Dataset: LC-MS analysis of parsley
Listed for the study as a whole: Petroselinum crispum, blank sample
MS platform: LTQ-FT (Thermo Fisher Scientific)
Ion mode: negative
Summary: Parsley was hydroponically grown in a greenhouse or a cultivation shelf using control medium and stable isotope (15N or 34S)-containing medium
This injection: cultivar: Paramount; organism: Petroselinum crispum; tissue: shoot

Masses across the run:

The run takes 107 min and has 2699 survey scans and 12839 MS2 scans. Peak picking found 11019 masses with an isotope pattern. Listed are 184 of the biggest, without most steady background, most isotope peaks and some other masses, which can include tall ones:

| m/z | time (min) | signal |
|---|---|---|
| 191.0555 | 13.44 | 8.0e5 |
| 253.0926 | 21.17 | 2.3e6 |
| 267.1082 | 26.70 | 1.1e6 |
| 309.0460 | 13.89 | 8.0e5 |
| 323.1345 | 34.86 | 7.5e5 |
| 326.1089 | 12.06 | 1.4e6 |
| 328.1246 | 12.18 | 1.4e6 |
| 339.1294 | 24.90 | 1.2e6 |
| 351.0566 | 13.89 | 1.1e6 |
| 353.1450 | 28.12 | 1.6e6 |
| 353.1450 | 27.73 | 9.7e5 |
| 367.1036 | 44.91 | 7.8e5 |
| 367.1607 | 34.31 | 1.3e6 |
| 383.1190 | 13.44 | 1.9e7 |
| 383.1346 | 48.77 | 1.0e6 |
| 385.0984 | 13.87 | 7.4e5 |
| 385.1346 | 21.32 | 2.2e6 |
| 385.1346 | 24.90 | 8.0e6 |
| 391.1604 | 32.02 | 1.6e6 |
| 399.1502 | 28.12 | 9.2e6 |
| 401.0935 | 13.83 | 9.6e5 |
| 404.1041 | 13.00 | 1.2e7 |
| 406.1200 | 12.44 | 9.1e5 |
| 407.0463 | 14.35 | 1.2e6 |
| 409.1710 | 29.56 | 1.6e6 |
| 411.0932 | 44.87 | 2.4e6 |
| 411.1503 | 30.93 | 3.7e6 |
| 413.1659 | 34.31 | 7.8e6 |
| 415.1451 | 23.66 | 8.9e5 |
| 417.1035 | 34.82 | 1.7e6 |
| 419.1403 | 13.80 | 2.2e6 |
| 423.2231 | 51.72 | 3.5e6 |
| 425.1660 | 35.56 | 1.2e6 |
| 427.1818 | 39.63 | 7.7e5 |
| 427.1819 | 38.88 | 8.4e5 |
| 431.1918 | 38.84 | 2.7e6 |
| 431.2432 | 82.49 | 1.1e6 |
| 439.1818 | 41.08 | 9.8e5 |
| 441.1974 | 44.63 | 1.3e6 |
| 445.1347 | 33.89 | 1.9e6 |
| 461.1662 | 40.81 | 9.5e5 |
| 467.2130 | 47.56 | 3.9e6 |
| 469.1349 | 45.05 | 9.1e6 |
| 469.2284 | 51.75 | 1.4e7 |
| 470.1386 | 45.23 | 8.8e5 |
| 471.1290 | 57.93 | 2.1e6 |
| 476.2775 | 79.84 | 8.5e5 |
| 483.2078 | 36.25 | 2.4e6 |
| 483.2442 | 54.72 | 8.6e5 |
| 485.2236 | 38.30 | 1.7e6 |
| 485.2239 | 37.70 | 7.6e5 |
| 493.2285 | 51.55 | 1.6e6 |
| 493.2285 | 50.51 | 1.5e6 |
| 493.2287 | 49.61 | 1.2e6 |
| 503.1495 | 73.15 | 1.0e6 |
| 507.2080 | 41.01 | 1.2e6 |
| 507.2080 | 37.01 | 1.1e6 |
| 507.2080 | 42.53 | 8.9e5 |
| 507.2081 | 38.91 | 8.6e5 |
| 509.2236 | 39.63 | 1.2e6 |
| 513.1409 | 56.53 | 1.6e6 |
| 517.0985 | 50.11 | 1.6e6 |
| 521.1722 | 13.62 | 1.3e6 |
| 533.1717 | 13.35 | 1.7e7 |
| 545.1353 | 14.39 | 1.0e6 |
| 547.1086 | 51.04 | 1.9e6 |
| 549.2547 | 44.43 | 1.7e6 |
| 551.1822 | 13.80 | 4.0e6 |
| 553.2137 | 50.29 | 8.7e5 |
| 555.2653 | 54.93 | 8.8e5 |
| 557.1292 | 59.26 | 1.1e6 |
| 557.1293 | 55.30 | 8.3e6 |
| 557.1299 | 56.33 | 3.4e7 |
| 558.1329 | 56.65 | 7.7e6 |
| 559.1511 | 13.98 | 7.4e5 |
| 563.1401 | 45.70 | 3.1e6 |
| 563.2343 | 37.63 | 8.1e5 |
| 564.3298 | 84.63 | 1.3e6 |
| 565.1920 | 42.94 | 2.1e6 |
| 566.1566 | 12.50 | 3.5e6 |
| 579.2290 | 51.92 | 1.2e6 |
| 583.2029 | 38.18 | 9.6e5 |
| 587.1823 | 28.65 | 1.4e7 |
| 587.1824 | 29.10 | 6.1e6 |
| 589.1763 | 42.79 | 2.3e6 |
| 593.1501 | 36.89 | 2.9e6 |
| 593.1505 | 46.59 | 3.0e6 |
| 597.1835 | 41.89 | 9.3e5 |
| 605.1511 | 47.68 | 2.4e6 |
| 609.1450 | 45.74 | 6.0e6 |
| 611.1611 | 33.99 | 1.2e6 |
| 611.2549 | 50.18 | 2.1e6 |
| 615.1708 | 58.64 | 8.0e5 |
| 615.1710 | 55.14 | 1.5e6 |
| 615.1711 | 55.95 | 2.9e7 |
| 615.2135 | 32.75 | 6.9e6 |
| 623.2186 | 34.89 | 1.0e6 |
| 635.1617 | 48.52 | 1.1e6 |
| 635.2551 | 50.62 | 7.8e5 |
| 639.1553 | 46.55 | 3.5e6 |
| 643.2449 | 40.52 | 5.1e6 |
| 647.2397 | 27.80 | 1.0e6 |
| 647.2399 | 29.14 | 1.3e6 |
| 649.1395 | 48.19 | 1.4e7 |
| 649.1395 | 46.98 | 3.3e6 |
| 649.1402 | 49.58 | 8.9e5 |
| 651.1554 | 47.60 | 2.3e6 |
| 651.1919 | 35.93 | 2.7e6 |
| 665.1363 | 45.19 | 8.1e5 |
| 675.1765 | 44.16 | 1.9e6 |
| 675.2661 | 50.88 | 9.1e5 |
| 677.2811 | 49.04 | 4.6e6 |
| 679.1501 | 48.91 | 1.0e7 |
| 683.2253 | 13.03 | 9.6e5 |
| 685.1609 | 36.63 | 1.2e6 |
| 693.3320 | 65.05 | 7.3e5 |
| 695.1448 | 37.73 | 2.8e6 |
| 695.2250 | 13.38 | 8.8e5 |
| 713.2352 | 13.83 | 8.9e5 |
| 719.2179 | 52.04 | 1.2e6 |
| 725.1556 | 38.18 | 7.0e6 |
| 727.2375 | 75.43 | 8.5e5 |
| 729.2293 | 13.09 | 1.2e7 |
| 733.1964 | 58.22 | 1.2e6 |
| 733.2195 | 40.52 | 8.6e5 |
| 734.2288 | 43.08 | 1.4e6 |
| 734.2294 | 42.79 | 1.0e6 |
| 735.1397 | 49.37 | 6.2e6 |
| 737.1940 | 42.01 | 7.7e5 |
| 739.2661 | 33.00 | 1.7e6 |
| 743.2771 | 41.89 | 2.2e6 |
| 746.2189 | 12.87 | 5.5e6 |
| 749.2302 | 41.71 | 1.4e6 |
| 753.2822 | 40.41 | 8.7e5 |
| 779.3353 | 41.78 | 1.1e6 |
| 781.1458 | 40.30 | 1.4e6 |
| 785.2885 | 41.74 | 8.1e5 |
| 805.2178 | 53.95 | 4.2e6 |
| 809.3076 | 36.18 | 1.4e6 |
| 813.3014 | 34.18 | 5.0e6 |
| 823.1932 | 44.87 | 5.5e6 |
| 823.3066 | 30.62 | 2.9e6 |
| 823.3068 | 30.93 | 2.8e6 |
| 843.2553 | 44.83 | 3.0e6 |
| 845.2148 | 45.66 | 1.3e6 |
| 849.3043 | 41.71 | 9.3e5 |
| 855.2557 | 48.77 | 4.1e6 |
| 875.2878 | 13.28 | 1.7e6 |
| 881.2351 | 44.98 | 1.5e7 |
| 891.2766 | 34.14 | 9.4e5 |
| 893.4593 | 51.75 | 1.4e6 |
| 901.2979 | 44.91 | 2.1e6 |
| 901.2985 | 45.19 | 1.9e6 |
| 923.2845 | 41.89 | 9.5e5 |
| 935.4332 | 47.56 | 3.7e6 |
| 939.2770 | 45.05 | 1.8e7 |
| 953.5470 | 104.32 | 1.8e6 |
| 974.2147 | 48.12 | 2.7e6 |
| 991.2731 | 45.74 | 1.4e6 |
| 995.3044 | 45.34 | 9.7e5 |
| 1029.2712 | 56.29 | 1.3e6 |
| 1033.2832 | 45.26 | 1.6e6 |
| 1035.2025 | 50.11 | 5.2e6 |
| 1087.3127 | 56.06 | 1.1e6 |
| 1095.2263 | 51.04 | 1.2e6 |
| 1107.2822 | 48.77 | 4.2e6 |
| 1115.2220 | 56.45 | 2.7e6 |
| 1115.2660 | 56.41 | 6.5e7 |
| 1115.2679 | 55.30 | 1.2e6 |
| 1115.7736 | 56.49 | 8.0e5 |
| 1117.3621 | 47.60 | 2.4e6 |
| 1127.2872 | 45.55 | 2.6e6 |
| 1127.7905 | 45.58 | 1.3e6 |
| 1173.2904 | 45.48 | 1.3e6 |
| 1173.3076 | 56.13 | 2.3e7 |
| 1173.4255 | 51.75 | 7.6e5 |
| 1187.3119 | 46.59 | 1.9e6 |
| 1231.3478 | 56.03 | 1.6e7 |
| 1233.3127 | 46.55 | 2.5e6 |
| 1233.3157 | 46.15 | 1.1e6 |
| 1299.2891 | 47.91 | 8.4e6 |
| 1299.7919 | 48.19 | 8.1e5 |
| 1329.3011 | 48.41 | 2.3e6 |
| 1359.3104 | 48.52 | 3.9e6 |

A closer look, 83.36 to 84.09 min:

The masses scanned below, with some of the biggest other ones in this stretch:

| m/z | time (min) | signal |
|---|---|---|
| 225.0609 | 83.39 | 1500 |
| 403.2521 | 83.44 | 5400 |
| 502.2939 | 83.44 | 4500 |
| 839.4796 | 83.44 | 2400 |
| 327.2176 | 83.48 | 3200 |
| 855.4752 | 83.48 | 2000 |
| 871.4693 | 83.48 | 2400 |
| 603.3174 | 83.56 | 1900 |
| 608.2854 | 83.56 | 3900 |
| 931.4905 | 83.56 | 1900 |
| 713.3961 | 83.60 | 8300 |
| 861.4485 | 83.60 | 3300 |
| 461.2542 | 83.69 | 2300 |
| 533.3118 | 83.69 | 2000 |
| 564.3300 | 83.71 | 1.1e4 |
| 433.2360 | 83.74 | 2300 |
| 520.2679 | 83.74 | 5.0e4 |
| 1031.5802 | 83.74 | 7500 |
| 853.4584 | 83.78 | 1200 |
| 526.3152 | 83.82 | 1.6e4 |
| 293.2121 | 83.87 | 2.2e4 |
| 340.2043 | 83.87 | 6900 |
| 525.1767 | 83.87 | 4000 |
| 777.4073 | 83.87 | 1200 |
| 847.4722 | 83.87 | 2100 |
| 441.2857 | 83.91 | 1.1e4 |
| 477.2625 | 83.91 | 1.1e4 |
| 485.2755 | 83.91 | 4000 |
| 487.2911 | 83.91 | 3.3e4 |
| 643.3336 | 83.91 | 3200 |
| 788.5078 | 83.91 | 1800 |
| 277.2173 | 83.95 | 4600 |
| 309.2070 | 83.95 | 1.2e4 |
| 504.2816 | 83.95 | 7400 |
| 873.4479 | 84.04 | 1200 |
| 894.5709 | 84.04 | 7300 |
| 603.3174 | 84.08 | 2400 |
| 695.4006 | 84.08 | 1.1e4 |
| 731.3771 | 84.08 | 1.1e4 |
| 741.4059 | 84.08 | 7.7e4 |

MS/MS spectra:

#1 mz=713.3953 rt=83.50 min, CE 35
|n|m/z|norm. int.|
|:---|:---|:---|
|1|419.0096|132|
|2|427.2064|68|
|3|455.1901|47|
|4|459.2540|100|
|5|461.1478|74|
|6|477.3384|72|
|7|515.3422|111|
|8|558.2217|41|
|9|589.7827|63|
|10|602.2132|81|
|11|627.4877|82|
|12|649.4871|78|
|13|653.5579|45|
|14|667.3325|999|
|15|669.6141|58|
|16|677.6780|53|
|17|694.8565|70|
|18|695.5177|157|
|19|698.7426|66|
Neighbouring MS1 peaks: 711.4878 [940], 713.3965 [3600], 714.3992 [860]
Candidate ion formulas, none certain: C46H53N2O5- 0.15. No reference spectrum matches.

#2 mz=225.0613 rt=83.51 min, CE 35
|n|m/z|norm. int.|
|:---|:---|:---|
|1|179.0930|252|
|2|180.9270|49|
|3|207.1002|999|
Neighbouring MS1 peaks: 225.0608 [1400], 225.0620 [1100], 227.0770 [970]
Composition C7H13O8-; not identified further. This scan alone may not settle the call. Much of the strong signal is not assigned to this ion.

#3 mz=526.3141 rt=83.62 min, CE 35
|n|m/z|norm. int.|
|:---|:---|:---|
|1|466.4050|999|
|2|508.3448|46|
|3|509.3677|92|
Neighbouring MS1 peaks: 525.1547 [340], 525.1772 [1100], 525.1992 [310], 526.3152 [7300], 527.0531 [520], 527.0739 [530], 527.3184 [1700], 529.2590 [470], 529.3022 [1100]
Best ion formula, uncertain: C24H49NO9P-. This scan alone may not settle the call. Much of the strong signal is not assigned to this ion.

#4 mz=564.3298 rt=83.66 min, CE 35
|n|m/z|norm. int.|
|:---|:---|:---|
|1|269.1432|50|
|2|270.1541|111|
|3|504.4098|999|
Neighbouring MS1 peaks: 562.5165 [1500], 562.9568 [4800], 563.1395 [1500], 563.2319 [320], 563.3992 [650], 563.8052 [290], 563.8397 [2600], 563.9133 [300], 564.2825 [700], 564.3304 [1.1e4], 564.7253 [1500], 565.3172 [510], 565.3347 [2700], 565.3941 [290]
Best ion formula, uncertain: C27H51NO9P-. This scan alone may not settle the call. Much of the strong signal is not assigned to this ion.

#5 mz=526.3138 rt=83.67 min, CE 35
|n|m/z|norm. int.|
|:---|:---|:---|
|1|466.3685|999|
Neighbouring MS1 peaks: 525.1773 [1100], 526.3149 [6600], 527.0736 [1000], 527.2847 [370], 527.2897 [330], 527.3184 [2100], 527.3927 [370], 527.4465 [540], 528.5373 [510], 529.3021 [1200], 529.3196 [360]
Best ion formula, uncertain: C24H49NO9P-. This scan alone may not settle the call. Much of the strong signal is not assigned to this ion.

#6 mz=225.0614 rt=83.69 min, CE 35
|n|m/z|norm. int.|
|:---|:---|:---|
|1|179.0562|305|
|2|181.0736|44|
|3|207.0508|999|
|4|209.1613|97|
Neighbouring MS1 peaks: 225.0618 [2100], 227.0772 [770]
Composition C7H13O8-; not identified further. Estimated probability 1.00.
Peaks: 179.0562: C6H11O6- (loss of CH2O2); 207.0508: C7H11O7- (loss of H2O)

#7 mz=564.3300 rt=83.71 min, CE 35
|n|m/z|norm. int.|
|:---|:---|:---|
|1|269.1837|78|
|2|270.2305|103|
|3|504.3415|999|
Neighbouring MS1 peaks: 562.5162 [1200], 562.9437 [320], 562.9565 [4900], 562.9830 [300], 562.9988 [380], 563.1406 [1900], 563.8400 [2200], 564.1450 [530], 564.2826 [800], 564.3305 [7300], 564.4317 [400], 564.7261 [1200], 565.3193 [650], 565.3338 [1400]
Best ion formula, uncertain: C27H51NO9P-. This scan alone may not settle the call.

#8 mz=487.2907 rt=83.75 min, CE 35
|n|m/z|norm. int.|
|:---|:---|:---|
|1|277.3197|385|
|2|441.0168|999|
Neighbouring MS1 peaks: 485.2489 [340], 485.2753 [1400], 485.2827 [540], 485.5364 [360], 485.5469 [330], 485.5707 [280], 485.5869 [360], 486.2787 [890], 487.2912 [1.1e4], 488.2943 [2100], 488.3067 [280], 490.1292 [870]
Composition C25H43O9-; not identified further. This scan alone may not settle the call. Much of the strong signal is not assigned to this ion.

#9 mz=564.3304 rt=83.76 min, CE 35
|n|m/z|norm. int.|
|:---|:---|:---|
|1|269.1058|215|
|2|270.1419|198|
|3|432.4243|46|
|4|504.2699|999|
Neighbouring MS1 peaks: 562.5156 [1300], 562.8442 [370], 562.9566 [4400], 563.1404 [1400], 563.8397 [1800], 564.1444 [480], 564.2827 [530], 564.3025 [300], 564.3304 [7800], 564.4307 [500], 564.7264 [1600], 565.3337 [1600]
Best ion formula, uncertain: C27H51NO9P-. This scan alone may not settle the call.

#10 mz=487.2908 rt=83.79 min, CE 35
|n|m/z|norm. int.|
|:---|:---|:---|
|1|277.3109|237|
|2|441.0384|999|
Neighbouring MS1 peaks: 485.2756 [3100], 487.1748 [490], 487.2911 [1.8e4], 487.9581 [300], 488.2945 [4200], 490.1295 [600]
Composition C25H43O9-; not identified further. This scan alone may not settle the call. Much of the strong signal is not assigned to this ion.

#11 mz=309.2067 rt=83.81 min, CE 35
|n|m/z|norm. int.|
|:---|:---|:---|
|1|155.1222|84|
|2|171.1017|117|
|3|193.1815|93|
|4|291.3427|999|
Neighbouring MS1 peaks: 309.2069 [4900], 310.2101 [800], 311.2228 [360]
Best ion formula, uncertain: C18H29O4-. This scan alone may not settle the call. Much of the strong signal is not assigned to this ion.

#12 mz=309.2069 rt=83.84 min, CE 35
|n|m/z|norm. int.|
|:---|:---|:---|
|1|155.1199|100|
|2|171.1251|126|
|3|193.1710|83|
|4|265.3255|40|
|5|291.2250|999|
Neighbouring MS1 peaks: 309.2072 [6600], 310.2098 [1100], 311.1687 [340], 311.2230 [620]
Best ion formula, uncertain: C18H29O4-. This scan alone may not settle the call. Much of the strong signal is not assigned to this ion.

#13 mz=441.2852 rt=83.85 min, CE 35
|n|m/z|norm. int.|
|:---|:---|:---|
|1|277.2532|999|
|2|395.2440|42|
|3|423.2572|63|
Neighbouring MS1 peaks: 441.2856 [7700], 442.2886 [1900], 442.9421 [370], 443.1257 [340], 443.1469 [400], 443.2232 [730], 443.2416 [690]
Elutes with scan 8, and together they fit one molecule, C24H42O7, as [M+HCOO]- there and [M-H]- here. So this ion is probably C24H41O7-.
Peaks: 277.2532: C19H33O-; 395.2440: C22H35O6- (loss of C2H6O)
Ranked candidates: Radiclonic acid, CCC(C)CC(C)CC(CO)CC(C)C=C(C)C=C(CC(C)C(=O)O)C(=O)O as [M+HCOO]- 18%; Ascorbyl stearate, CCCCCCCCCCCCCCCCCC(=O)OCC(O)C1OC(=O)C(O)=C1O as [M-H]- 5%; something else 77%

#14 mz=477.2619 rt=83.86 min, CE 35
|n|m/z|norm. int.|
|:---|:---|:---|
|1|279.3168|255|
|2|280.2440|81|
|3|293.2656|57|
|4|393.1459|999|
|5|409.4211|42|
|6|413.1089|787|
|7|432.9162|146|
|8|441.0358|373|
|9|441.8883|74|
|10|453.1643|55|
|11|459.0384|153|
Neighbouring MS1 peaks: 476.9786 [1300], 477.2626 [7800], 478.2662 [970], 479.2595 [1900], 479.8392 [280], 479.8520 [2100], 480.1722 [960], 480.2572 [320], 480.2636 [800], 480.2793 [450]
Appears at about the same time as scan 8, and the two masses fit one molecule, C24H42O7, as [M+HCOO]- there and [M+Cl]- here. So this ion is probably C24H42ClO7-.

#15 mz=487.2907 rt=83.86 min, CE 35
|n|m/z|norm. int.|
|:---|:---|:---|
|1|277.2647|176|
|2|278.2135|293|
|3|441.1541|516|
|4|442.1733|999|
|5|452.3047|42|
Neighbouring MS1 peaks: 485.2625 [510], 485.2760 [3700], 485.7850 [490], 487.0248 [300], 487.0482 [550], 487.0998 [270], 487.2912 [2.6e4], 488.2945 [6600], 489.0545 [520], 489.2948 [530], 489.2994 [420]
Composition C25H43O9-; not identified further. This scan alone may not settle the call. Much of the strong signal is not assigned to this ion.

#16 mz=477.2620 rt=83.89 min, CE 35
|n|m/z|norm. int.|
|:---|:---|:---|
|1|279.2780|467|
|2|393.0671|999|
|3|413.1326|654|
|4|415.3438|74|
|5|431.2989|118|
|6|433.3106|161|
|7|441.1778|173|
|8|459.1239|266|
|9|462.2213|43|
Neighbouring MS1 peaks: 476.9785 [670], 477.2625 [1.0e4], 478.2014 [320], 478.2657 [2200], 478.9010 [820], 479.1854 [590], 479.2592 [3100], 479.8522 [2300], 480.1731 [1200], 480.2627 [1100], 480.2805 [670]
Elutes with scan 8, and the two masses fit one molecule, C24H42O7, as [M+HCOO]- there and [M+Cl]- here. That would make the ion C24H42ClO7-.

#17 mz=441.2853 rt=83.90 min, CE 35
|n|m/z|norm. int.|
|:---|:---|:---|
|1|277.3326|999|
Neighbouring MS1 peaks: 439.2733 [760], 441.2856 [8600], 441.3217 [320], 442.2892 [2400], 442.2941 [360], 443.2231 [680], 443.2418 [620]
Appears at about the same time as scan 8, and the two masses fit one molecule, C24H42O7, as [M+HCOO]- there and [M-H]- here. So this ion is probably C24H41O7-.

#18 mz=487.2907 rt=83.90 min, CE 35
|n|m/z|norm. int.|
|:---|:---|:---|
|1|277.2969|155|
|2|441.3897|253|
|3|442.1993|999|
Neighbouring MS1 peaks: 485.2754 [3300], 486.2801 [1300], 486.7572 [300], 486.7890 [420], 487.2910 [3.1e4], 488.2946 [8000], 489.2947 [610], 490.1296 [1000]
Composition C25H43O9-; not identified further. This scan alone may not settle the call. Much of the strong signal is not assigned to this ion.

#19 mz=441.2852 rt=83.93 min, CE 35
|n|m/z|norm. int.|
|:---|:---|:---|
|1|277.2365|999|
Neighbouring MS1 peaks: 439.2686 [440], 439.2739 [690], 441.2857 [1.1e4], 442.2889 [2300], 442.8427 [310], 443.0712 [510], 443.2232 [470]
Comes out with scan 8, and the two masses fit one molecule, C24H42O7, as [M+HCOO]- there and [M-H]- here. The ion is then C24H41O7-.

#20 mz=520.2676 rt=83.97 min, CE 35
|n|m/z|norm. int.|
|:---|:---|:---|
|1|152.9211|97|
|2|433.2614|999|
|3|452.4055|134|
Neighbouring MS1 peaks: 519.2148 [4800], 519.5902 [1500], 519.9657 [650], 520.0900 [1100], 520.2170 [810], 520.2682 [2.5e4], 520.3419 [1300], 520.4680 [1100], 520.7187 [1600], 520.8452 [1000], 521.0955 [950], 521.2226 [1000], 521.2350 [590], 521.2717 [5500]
Tentatively the lipid LPS 18:2 (C24H44NO9P, [M-H]-). This scan alone may not settle the call. Estimated probability 0.67.

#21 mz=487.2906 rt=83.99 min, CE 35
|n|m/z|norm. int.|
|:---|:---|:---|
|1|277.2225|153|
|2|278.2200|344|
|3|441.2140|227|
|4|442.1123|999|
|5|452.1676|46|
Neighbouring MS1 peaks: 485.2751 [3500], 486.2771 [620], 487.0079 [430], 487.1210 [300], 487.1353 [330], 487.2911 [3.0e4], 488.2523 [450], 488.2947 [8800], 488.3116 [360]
Composition C25H43O9-; not identified further. This scan alone may not settle the call. Much of the strong signal is not assigned to this ion.

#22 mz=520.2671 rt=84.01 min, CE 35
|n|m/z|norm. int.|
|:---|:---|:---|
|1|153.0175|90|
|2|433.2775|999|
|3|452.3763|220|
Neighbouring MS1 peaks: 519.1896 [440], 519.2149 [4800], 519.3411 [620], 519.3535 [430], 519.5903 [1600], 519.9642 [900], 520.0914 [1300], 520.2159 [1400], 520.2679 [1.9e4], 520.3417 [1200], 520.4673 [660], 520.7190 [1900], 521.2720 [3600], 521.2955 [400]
Composition C24H43NO9P-; not identified further. This scan alone may not settle the call.

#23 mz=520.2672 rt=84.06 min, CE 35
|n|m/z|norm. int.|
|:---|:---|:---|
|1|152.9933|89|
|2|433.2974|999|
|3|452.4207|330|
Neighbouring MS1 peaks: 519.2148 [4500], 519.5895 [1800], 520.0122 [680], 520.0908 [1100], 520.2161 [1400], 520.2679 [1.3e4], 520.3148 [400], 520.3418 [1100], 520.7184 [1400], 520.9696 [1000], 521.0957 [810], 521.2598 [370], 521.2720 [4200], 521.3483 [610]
Composition C24H43NO9P-; not identified further. This scan alone may not settle the call. Much of the strong signal is not assigned to this ion.

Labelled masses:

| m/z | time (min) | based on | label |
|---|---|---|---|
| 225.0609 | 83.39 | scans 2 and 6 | probably C7H13O8- (the spectrum may be mixed) |
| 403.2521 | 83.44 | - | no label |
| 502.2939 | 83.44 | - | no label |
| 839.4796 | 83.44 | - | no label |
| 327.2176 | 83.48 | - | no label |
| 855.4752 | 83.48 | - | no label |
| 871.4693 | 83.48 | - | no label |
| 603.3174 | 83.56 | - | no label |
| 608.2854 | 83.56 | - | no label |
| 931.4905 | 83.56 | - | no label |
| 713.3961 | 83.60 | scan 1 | no label |
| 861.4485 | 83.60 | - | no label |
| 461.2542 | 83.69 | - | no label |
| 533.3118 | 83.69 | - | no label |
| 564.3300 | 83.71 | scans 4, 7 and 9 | tentatively C27H51NO9P- (the spectrum may be mixed) |
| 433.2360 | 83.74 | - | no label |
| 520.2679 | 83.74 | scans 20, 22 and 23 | tentatively LPS 18:2, C24H44NO9P [M-H]- |
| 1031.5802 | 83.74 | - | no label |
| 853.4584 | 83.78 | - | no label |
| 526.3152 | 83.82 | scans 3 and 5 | tentatively C24H49NO9P- (the spectrum may be mixed) |
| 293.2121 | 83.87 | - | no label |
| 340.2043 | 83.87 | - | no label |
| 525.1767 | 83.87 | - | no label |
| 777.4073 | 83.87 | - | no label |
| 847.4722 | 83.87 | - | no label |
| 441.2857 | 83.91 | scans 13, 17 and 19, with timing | probably [M-H]- of the molecule that gives 487.2911 (C24H42O7) |
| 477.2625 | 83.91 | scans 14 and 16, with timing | probably [M+Cl]- of the molecule that gives 487.2911 (C24H42O7) |
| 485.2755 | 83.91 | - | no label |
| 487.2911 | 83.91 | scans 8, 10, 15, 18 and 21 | probably C25H43O9- (the spectrum may be mixed), which with 441.2857, 477.2625 and 504.2816 fits [M+HCOO]- of C24H42O7 |
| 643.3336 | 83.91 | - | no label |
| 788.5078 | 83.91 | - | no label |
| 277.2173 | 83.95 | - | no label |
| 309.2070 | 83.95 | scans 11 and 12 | tentatively C18H29O4- (the spectrum may be mixed) |
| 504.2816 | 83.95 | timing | probably [M+NO3]- of the molecule that gives 487.2911 (C24H42O7) |
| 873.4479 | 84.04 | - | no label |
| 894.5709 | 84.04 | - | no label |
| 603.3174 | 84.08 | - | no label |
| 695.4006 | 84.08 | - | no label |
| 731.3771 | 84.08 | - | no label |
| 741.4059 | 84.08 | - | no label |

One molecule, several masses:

- At 83.91 min, 4 masses probably come from one molecule, C24H42O7: 487.2911 [M+HCOO]-, 441.2857 [M-H]-, 477.2625 [M+Cl]- and 504.2816 [M+NO3]-.